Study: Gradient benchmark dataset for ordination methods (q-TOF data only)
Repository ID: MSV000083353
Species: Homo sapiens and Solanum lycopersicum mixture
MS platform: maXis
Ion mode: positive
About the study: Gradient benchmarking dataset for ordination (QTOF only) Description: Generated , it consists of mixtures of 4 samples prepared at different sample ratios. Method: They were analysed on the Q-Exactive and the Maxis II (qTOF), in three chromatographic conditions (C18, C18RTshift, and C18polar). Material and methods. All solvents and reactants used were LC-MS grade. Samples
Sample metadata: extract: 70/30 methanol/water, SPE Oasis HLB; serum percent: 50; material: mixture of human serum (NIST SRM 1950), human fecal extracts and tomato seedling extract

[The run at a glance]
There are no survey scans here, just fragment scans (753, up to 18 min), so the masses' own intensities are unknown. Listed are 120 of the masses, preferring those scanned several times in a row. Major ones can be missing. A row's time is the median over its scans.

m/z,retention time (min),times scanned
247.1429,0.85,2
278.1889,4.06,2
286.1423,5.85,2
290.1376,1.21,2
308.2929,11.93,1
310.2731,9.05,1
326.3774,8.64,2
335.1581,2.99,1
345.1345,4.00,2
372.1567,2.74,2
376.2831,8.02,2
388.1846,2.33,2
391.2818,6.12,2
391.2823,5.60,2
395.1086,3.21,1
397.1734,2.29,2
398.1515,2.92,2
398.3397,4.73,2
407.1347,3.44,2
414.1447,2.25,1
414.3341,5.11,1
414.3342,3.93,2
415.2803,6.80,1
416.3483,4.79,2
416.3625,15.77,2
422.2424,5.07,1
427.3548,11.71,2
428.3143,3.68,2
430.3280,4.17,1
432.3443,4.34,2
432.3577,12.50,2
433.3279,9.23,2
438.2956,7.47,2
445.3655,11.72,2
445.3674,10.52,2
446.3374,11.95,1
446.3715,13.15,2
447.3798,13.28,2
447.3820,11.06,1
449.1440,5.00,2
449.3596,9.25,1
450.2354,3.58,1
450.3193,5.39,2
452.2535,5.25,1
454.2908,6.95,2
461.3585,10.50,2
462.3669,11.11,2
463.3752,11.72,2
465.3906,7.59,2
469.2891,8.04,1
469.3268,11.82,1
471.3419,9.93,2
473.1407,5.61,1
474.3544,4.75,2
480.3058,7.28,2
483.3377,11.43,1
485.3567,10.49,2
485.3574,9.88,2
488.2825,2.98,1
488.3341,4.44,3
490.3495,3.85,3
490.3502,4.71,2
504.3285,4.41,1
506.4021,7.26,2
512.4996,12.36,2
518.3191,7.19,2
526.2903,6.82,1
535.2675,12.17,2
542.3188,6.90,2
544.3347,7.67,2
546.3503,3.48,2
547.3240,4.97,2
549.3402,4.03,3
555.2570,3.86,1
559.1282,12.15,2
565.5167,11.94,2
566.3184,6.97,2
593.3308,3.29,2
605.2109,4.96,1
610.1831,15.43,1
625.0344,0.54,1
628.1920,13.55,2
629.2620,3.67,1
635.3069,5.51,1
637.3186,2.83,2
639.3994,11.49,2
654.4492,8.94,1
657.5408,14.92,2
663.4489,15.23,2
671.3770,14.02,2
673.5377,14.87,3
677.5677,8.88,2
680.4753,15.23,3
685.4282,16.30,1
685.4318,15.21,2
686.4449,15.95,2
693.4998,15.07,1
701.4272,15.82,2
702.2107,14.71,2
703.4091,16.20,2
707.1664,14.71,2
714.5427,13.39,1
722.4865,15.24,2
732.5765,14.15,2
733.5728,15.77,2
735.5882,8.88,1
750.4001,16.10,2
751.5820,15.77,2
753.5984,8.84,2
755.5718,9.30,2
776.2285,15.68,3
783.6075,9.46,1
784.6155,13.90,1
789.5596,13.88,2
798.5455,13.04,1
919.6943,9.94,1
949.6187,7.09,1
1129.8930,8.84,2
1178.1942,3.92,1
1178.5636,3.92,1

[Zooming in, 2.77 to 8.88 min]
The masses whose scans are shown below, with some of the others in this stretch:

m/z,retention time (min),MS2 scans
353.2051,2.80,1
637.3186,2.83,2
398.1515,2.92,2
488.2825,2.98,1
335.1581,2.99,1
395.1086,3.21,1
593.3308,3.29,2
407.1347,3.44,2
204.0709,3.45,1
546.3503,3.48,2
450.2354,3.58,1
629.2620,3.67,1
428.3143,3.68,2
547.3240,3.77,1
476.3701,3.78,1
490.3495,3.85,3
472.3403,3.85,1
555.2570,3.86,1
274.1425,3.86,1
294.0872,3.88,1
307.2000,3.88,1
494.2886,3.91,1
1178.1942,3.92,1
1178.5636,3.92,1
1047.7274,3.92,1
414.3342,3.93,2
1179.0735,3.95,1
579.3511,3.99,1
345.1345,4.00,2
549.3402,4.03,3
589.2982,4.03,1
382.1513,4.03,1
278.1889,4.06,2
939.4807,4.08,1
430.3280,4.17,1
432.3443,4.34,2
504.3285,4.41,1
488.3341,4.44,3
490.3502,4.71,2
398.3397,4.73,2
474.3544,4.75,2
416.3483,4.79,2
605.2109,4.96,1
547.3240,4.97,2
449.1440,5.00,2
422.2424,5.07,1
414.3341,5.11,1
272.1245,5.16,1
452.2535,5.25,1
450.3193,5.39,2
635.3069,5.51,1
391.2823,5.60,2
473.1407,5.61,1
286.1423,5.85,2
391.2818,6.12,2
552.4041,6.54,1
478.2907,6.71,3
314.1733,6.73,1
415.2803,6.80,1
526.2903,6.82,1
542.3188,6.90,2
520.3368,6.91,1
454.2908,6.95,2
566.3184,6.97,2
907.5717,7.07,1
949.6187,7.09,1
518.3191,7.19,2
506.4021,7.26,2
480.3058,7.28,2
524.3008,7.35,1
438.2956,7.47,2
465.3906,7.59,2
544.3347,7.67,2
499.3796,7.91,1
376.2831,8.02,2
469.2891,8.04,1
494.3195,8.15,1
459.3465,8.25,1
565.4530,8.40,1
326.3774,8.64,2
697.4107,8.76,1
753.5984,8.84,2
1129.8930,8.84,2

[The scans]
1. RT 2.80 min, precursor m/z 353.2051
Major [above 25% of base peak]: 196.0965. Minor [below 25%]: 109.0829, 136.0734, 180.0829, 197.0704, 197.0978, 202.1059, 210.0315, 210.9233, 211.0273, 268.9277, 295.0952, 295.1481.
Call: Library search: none. Candidate ion formulas, none certain: C18H29N2O5+, score 0.09.

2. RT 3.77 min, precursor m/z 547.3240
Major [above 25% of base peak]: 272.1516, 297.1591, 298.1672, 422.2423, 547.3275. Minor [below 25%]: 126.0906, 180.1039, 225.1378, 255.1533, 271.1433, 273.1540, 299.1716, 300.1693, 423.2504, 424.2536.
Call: Tentative composition C32H43N4O4+. A better scan would help confirm this.
Peaks:
  547.3275 precursor
  422.2423 C25H32N3O3+
  298.1672 C18H22N2O2+•
  297.1591 C18H21N2O2+
  272.1516 C16H20N2O2+•
  271.1433 C16H19N2O2+
  225.1378 C15H17N2+
  126.0906 C7H12NO+

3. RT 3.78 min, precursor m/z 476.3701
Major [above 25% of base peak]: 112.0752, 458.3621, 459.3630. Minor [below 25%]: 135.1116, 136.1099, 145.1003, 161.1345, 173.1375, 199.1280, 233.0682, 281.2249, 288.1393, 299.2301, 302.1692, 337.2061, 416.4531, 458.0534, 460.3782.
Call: Tentative composition C29H50NO4+. A better scan would help confirm this.
Peaks:
  458.3621 C29H48NO3+ (H2O lost)
  112.0752 C6H10NO+

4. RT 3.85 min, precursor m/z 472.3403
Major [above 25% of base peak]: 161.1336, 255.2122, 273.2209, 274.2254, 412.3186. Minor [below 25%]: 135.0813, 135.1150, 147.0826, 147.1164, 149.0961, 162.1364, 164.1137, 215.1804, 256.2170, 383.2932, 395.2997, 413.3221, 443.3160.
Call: Composition C29H46NO4+; not identified further. Likely class: Steroids and steroid derivatives. A better scan would help confirm this.
Peaks:
  443.3160 C28H43O4+ (CH3N lost)
  412.3186 C27H42NO2+ (C2H4O2 lost)
  383.2932 C26H39O2+ (C3H7NO2 lost)
  273.2209 C19H29O+
  149.0961 C10H13O+
  147.1164 C11H15+

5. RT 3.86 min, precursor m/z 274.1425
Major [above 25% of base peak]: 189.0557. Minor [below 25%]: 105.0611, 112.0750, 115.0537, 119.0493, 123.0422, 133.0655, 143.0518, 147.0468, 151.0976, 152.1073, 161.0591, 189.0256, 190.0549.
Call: Tentative composition C16H20NO3+. A better scan would help confirm this.

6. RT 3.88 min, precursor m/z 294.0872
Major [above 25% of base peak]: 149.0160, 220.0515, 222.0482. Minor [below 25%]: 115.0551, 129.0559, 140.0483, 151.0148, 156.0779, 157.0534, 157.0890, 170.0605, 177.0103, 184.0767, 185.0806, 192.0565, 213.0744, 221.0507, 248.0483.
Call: C15H17ClNO3+; most likely C15H16ClNO3 as [M+H]+. No structure assigned. A better scan would help confirm this.
Peaks:
  220.0515 C12H11ClNO+ (C3H6O2 lost)
  192.0565 C11H11ClN+
  177.0103 C10H6ClO+
  170.0605 C11H8NO+
  157.0890 C11H11N+•
  151.0148 C5H8ClO3+
  149.0160 C9H6Cl+
  140.0483 C10H6N+

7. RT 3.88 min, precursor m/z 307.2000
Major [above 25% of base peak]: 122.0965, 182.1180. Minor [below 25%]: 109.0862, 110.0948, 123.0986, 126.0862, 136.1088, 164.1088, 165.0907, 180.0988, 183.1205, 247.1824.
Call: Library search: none. Candidate ion formulas, none certain: C17H27N2O3+, score 0.42. Low-mass fragments fit 122.0965 C8H12N+.

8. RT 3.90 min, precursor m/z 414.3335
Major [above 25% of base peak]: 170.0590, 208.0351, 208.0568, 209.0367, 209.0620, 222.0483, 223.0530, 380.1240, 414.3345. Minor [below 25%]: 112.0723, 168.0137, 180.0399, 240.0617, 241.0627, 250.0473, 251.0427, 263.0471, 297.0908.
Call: Tentative composition C27H44NO2+. A better scan would help confirm this. Some main peaks are unassigned, so the spectrum may be mixed.

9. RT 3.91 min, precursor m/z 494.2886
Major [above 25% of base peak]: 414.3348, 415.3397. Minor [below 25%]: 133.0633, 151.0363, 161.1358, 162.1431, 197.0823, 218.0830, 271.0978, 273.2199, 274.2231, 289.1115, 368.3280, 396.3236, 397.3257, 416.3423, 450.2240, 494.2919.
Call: C27H44NO5S+; most likely C27H43NO5S as [M+H]+. No structure assigned.
Peaks:
  494.2919 precursor
  414.3348 C27H44NO2+ (SO3 lost)
  396.3236 C27H42NO+ (H2O4S lost)
  273.2199 C19H29O+
  161.1358 C9H21S+

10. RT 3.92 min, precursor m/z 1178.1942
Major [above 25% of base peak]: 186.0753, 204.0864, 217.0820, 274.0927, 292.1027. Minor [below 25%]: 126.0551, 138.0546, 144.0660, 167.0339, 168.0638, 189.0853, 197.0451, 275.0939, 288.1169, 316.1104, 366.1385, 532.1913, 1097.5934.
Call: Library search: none. No confident formula. Low-mass fragments fit 144.0660 C6H10NO3+, 138.0546 C7H8NO2+, 126.0551 C6H8NO2+.

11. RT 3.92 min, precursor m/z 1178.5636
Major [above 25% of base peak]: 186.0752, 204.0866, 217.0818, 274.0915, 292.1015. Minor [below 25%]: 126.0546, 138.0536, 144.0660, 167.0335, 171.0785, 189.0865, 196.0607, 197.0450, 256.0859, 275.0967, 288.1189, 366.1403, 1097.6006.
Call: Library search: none. No confident formula. Low-mass fragments fit 126.0546 C6H8NO2+.

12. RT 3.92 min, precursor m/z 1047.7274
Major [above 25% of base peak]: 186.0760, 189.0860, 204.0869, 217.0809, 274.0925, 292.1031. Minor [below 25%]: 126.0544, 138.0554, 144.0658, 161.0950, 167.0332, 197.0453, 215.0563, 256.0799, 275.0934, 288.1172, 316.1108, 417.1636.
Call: Tentative composition C55H103N2O16+.
Peaks:
  316.1108 C24H14N+
  292.1031 C11H18NO8+
  274.0925 C11H16NO7+
  217.0809 C8H13N2O5+
  204.0869 C8H14NO5+
  189.0860 C7H13N2O4+
  186.0760 C8H12NO4+
  167.0332 C8H7O4+
  161.0950 C11H13O+
  144.0658 C6H10NO3+
  138.0554 C7H8NO2+
  126.0544 C6H8NO2+
Candidates for C55H102N2O16 [M+H]+, with the chance of each:
  GM4 d18:1/20:0, CCCCCCCCCCCCCC=CC(O)C(COC1OC(CO)C(O)C(OC2(C(=O)O)CC(O)C(NC(C)=O)C(C(O)C(O)CO)O2)C1O)NC(=O)CCCCCCCCCCCCCCCCCCC (0.16)
  GM4 d20:1/18:0, CCCCCCCCCCCCCCCC=CC(O)C(COC1OC(CO)C(O)C(OC2(C(=O)O)CC(O)C(NC(C)=O)C(C(O)C(O)CO)O2)C1O)NC(=O)CCCCCCCCCCCCCCCCC (0.06)
  none of these (0.78)

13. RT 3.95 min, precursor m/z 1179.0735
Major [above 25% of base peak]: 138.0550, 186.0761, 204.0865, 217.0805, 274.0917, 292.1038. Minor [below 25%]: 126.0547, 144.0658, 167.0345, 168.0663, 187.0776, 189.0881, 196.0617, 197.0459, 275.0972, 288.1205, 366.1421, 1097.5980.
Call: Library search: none. No confident formula. Low-mass fragments fit 144.0658 C6H10NO3+, 138.0550 C7H8NO2+, 126.0547 C6H8NO2+.

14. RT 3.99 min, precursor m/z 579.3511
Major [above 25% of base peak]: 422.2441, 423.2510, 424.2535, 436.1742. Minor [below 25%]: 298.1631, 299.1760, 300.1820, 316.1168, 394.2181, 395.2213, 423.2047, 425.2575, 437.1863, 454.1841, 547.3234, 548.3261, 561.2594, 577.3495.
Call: Tentative composition C33H47N4O5+.
Peaks:
  423.2047 C25H29NO5+•
  422.2441 C25H32N3O3+
  395.2213 C25H31O4+
  316.1168 C17H18NO5+
  300.1820 C18H24N2O2+•
  299.1760 C18H23N2O2+

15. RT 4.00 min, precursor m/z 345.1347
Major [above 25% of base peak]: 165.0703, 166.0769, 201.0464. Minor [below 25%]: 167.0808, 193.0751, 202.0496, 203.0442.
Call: Likely De(carboxymethoxy) cetirizine acetic acid, O=C(O)CN1CCN(C(c2ccccc2)c2ccc(Cl)cc2)CC1 (C19H21ClN2O2, [M+H]+). Likely class: Benzene and substituted derivatives.
Peaks:
  201.0464 C13H10Cl+ from *C(c1ccccc1)c1ccc(Cl)cc1
  193.0751 C13H9N2+
  166.0769 C13H10+•
  165.0703 C13H9+
Candidates for C19H21ClN2O2 [M+H]+, with the chance of each:
  De(carboxymethoxy) cetirizine acetic acid, O=C(O)CN1CCN(C(c2ccccc2)c2ccc(Cl)cc2)CC1 (0.78)
  none of these (0.22)

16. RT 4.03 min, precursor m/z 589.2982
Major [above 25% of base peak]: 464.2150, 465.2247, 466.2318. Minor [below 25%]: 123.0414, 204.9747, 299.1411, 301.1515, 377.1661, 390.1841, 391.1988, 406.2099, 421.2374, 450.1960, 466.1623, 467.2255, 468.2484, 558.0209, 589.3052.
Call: C33H41N4O6+; most likely C33H40N4O6 as [M+H]+. No structure assigned. Likely class: Tetrapyrroles and derivatives.
Peaks:
  589.3052 precursor
  468.2484 C26H34N3O5+
  466.2318 C26H32N3O5+
  299.1411 C20H17N3+•

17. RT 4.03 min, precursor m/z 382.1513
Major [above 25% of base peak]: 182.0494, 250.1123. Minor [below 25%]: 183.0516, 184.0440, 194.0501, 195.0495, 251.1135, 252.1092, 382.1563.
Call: Likely CSc1nc(NCC=C(C)C)c2ncn(C3OC(CO)C(O)C3O)c2n1 (C16H23N5O4S, [M+H]+). Likely class: Purine nucleosides.
Peaks:
  382.1563 precursor
  252.1092 C10H14N5O3+
  250.1123 C11H16N5S+ from *n1cnc2c(NCC=C(C)C)nc(SC)nc21
  182.0494 C6H8N5S+
Candidates for C16H23N5O4S [M+H]+, with the chance of each:
  CSc1nc(NCC=C(C)C)c2ncn(C3OC(CO)C(O)C3O)c2n1 (0.74)
  none of these (0.26)

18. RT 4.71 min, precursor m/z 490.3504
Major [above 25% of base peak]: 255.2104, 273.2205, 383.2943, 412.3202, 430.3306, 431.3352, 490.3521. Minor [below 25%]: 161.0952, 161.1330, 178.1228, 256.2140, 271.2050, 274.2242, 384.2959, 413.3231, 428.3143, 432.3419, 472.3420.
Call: C29H48NO5+; most likely C29H47NO5 as [M+H]+. No structure assigned. Likely class: Steroids and steroid derivatives.
Peaks:
  490.3521 precursor
  472.3420 C29H46NO4+ (H2O lost)
  430.3306 C27H44NO3+ (C2H4O2 lost)
  428.3143 C27H42NO3+ (C2H6O2 lost)
  412.3202 C27H42NO2+ (C2H6O3 lost)
  383.2943 C26H39O2+
  273.2205 C19H29O+
  271.2050 C19H27O+
  255.2104 C19H27+
  178.1228 C11H16NO+
  161.1330 C12H17+
  161.0952 C11H13O+
Candidates for C29H47NO5 [M+H]+, with the chance of each:
  CC(=O)OC1CC(CO)CNC12OC1CC3C4CCC5CC(O)CCC5(C)C4CCC3(C)C1C2C (in silico) (0.15)
  CC(=O)OC1CCC2(C)C(CCC3C2CCC2(C)C3CC3OC4(NCC(CO)CC4O)C(C)C32)C1 (in silico) (0.03)
  none of these (0.82)

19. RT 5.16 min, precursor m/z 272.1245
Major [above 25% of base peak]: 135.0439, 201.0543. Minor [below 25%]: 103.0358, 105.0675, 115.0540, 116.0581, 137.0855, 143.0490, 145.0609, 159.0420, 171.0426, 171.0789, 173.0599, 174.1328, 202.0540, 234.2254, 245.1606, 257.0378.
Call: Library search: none. Candidate ion formulas, none certain: C9H23NO6P+, score 0.15. Low-mass fragments fit 115.0540 C9H7+.

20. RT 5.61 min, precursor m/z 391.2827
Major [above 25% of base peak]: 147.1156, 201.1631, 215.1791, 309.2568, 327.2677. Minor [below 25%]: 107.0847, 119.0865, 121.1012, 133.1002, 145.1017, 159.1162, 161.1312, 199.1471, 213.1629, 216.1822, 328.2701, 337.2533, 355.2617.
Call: C24H38O4, seen as [M+H]+. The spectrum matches 12-Ketolithocholic acid, CC(CCC(=O)O)C1CCC2C3CCC4CC(O)CCC4(C)C3CC(=O)C12C (MSI level 2). Isomers are not excluded. Class: Steroids and steroid derivatives.
Peaks:
  355.2617 C24H35O2+ (2 H2O lost)
  337.2533 C24H33O+ (3 H2O lost)
  327.2677 C23H35O+ (CH2O2 + H2O lost)
  309.2568 C23H33+
  215.1791 C16H23+
  213.1629 C16H21+
  201.1631 C15H21+
  199.1471 C15H19+
  159.1162 C12H15+
  147.1156 C11H15+
  145.1017 C11H13+
  133.1002 C10H13+
  121.1012 C9H13+
  107.0847 C8H11+

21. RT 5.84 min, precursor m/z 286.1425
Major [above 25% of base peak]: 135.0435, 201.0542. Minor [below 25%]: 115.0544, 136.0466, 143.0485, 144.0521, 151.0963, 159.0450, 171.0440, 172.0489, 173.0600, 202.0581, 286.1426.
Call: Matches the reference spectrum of Piperine. Formula C17H19NO3, ion [M+H]+, structure O=C(C=CC=Cc1ccc2c(c1)OCO2)N1CCCCC1. (Alkaloids and derivatives).
Peaks:
  286.1426 precursor
  201.0542 C12H9O3+ from *C(=O)C=CC=Cc1ccc2c(c1)OCO2
  173.0600 C11H9O2+ from *C=CC=Cc1ccc2c(c1)OCO2
  171.0440 C11H7O2+
  143.0485 C10H7O+
  135.0435 C8H7O2+
  115.0544 C9H7+

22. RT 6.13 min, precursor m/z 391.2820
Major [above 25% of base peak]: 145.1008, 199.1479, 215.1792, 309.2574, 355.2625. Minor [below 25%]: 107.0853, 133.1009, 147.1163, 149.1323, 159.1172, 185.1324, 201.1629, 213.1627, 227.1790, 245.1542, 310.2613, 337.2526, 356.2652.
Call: C24H38O4, seen as [M+H]+. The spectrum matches 12-Ketolithocholic acid, CC(CCC(=O)O)C1CCC2C3CCC4CC(O)CCC4(C)C3CC(=O)C12C (MSI level 2). Isomers are not excluded. Belongs to Lipids and lipid-like molecules > Steroids and steroid derivatives.
Peaks:
  355.2625 C24H35O2+ (2 H2O lost)
  337.2526 C24H33O+ (3 H2O lost)
  309.2574 C23H33+
  245.1542 C16H21O2+
  227.1790 C17H23+
  215.1792 C16H23+
  213.1627 C16H21+
  201.1629 C15H21+
  199.1479 C15H19+
  185.1324 C14H17+
  159.1172 C12H15+
  149.1323 C11H17+
  147.1163 C11H15+
  145.1008 C11H13+
  133.1009 C10H13+
  107.0853 C8H11+

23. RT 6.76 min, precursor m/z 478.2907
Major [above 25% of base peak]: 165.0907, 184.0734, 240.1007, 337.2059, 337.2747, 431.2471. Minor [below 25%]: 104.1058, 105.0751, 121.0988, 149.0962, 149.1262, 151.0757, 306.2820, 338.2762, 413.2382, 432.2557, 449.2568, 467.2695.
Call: Composition C23H45NO7P+; not identified further. Likely class: Glycerophospholipids.
Peaks:
  240.1007 C15H14NO2+
  184.0734 C5H15NO4P+
  165.0907 C10H13O2+
  151.0757 C9H11O2+
  149.0962 C10H13O+

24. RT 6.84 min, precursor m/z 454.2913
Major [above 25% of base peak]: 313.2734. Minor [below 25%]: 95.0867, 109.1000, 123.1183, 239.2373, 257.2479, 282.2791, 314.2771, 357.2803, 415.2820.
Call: Fragments are those of a lysophosphatidylethanolamine. Mass fits LPE 16:0, C21H44NO7P, as [M+H]+.
Peaks:
  415.2820 C19H44O7P+ (C2HN lost)
  313.2734 C19H37O3+
  282.2791 C18H36NO+
  257.2479 C16H33O2+
  239.2373 C16H31O+
  109.1000 C8H13+

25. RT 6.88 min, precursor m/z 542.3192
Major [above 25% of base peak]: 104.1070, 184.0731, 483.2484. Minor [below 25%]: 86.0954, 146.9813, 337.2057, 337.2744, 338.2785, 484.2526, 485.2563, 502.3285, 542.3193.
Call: C26H50NNaO7P+; most likely C26H50NO7P as [M+Na]+. No structure assigned. Likely class: Glycerophospholipids.
Peaks:
  542.3193 precursor
  483.2484 C23H41NaO7P+ (C3H9N lost)
  337.2744 C21H37O3+
  146.9813 C2H5NaO4P+
  104.1070 C5H14NO+

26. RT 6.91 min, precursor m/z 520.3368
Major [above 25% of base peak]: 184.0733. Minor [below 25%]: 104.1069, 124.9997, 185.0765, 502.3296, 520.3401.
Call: Comes out with scan 25, and the two masses fit one molecule, C26H50NO7P, as [M+Na]+ there and [M+H]+ here. Level 3: LPC 18:2 | C26H50NO7P | [M+H]+.
Peaks:
  520.3401 precursor
  184.0733 C5H15NO4P+
  124.9997 C2H6O4P+
  104.1069 C5H14NO+

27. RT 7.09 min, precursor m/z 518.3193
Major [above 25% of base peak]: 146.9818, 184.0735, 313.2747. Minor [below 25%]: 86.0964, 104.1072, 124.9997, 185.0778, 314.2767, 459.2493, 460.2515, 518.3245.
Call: Composition C24H50NNaO7P+; not identified further. Likely class: Glycerophospholipids.
Peaks:
  518.3245 precursor
  459.2493 C21H41NaO7P+ (C3H9N lost)
  146.9818 C2H5NaO4P+
  104.1072 C5H14NO+
  86.0964 C5H12N+

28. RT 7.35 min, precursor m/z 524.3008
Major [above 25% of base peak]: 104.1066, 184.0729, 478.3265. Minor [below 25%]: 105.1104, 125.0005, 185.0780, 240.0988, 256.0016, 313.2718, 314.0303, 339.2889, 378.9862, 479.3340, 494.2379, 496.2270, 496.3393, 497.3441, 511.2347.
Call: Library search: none. Candidate ion formulas, none certain: C28H46NO6S+, score 0.14. Low-mass fragments fit 104.1066 C5H14NO+. Commonly read as 104.1066 (choline), though other structures fit.

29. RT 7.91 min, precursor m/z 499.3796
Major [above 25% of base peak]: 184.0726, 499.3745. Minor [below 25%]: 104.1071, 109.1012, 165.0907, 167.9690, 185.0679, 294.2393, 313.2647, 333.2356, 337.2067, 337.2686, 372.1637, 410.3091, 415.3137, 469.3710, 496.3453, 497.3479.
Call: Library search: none. No confident formula. Low-mass fragments fit 109.1012 C8H13+, 104.1071 C5H14NO+. Commonly read as 104.1071 (choline), though other structures fit.

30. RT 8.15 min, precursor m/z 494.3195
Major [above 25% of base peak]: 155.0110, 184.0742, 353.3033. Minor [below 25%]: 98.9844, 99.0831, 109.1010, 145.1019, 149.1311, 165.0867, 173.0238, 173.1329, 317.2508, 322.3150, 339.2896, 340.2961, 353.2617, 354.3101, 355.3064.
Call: Tentative composition C24H49NO7P+.
Peaks:
  353.3033 C22H41O3+
  339.2896 C21H39O3+
  173.1329 C13H17+
  155.0110 C3H8O5P+
  145.1019 C11H13+
  109.1010 C8H13+
  98.9844 H4O4P+

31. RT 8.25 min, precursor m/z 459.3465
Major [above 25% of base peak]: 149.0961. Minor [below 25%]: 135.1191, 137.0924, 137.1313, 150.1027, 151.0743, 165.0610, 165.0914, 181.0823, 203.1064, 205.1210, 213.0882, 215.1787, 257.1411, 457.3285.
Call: Tentative composition C29H47O4+.
Peaks:
  215.1787 C16H23+
  203.1064 C13H15O2+
  165.0914 C10H13O2+
  151.0743 C9H11O2+
  149.0961 C10H13O+

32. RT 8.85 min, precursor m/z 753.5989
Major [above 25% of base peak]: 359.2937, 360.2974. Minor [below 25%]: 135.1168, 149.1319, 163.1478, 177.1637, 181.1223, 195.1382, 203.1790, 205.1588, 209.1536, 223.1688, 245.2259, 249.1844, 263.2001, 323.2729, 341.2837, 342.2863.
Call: Composition C48H81O6+; not identified further. Likely class: Steroids and steroid derivatives.
Peaks:
  359.2937 C24H39O2+
  341.2837 C24H37O+
  323.2729 C24H35+
  263.2001 C17H27O2+
  249.1844 C16H25O2+
  245.2259 C18H29+
  223.1688 C14H23O2+
  209.1536 C13H21O2+
  205.1588 C14H21O+
  203.1790 C15H23+
  195.1382 C12H19O2+
  181.1223 C11H17O2+
  177.1637 C13H21+
  163.1478 C12H19+
  149.1319 C11H17+
  135.1168 C10H15+

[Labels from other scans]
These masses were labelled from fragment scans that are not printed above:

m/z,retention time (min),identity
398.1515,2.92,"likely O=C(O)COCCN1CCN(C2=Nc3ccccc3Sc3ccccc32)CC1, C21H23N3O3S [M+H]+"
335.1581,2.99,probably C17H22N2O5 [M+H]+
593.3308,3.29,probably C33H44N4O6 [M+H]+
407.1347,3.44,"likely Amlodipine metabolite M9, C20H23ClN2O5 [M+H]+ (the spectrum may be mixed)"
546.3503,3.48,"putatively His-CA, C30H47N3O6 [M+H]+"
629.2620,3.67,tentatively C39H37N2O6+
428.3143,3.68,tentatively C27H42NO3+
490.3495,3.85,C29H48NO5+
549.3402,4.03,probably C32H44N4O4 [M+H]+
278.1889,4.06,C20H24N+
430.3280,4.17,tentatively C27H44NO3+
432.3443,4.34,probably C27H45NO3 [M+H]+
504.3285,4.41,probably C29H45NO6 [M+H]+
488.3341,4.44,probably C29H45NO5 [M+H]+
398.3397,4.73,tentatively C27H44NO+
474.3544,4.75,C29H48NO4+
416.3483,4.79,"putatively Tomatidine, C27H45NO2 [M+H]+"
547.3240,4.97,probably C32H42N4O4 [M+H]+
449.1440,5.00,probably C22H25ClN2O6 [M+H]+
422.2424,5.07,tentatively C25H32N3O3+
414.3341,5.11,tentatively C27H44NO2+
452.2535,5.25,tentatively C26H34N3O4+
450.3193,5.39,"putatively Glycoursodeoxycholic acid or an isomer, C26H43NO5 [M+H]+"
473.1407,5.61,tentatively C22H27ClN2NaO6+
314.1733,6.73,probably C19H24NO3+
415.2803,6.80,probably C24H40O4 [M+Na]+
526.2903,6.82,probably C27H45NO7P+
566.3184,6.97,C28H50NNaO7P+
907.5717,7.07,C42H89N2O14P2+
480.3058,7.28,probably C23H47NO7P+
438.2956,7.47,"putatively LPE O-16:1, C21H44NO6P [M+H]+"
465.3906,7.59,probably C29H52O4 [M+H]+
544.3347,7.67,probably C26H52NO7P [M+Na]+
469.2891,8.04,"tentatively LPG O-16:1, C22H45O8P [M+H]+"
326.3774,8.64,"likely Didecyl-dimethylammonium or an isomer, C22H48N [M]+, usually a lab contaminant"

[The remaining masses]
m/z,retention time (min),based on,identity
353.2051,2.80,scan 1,unknown
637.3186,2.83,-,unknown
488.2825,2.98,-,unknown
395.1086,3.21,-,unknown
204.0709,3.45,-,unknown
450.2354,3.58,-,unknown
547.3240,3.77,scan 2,tentatively C32H43N4O4+
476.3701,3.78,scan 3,tentatively C29H50NO4+
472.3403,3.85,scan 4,probably C29H46NO4+
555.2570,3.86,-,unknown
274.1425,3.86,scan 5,tentatively C16H20NO3+
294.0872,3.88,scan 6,probably C15H16ClNO3 [M+H]+
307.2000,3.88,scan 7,unknown
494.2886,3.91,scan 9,probably C27H43NO5S [M+H]+
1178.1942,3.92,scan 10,unknown
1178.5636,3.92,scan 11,unknown
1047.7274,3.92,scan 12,tentatively C55H103N2O16+
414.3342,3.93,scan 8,tentatively C27H44NO2+ (the spectrum may be mixed)
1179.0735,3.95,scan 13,unknown
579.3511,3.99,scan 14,tentatively C33H47N4O5+
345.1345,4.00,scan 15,"likely De(carboxymethoxy) cetirizine acetic acid, C19H21ClN2O2 [M+H]+"
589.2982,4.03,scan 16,probably C33H40N4O6 [M+H]+
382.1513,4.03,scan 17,"likely CSc1nc(NCC=C(C)C)c2ncn(C3OC(CO)C(O)C3O)c2n1, C16H23N5O4S [M+H]+"
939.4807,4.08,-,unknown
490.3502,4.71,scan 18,probably C29H47NO5 [M+H]+
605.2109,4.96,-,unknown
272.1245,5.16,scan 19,unknown
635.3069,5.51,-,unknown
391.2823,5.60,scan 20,"putatively 12-Ketolithocholic acid, C24H38O4 [M+H]+"
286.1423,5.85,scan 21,"putatively Piperine, C17H19NO3 [M+H]+"
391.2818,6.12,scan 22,"putatively 12-Ketolithocholic acid, C24H38O4 [M+H]+"
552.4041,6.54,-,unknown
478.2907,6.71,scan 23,C23H45NO7P+
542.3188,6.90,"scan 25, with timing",probably [M+Na]+ of the molecule that gives 520.3368 (LPC 18:2)
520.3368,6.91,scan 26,"LPC 18:2, C26H50NO7P [M+H]+"
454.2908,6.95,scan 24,"LPE 16:0, C21H44NO7P [M+H]+"
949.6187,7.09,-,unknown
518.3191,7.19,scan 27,C24H50NNaO7P+
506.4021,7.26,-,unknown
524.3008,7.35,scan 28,unknown
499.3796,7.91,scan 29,unknown
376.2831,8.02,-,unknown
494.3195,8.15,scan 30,tentatively C24H49NO7P+
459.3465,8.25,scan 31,tentatively C29H47O4+
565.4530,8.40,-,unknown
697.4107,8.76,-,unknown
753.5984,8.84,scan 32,C48H81O6+
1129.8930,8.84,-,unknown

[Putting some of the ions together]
- At 6.91 min, 2 masses probably come from one molecule, LPC 18:2 (C26H50NO7P): 520.3368 [M+H]+ and 542.3188 [M+Na]+.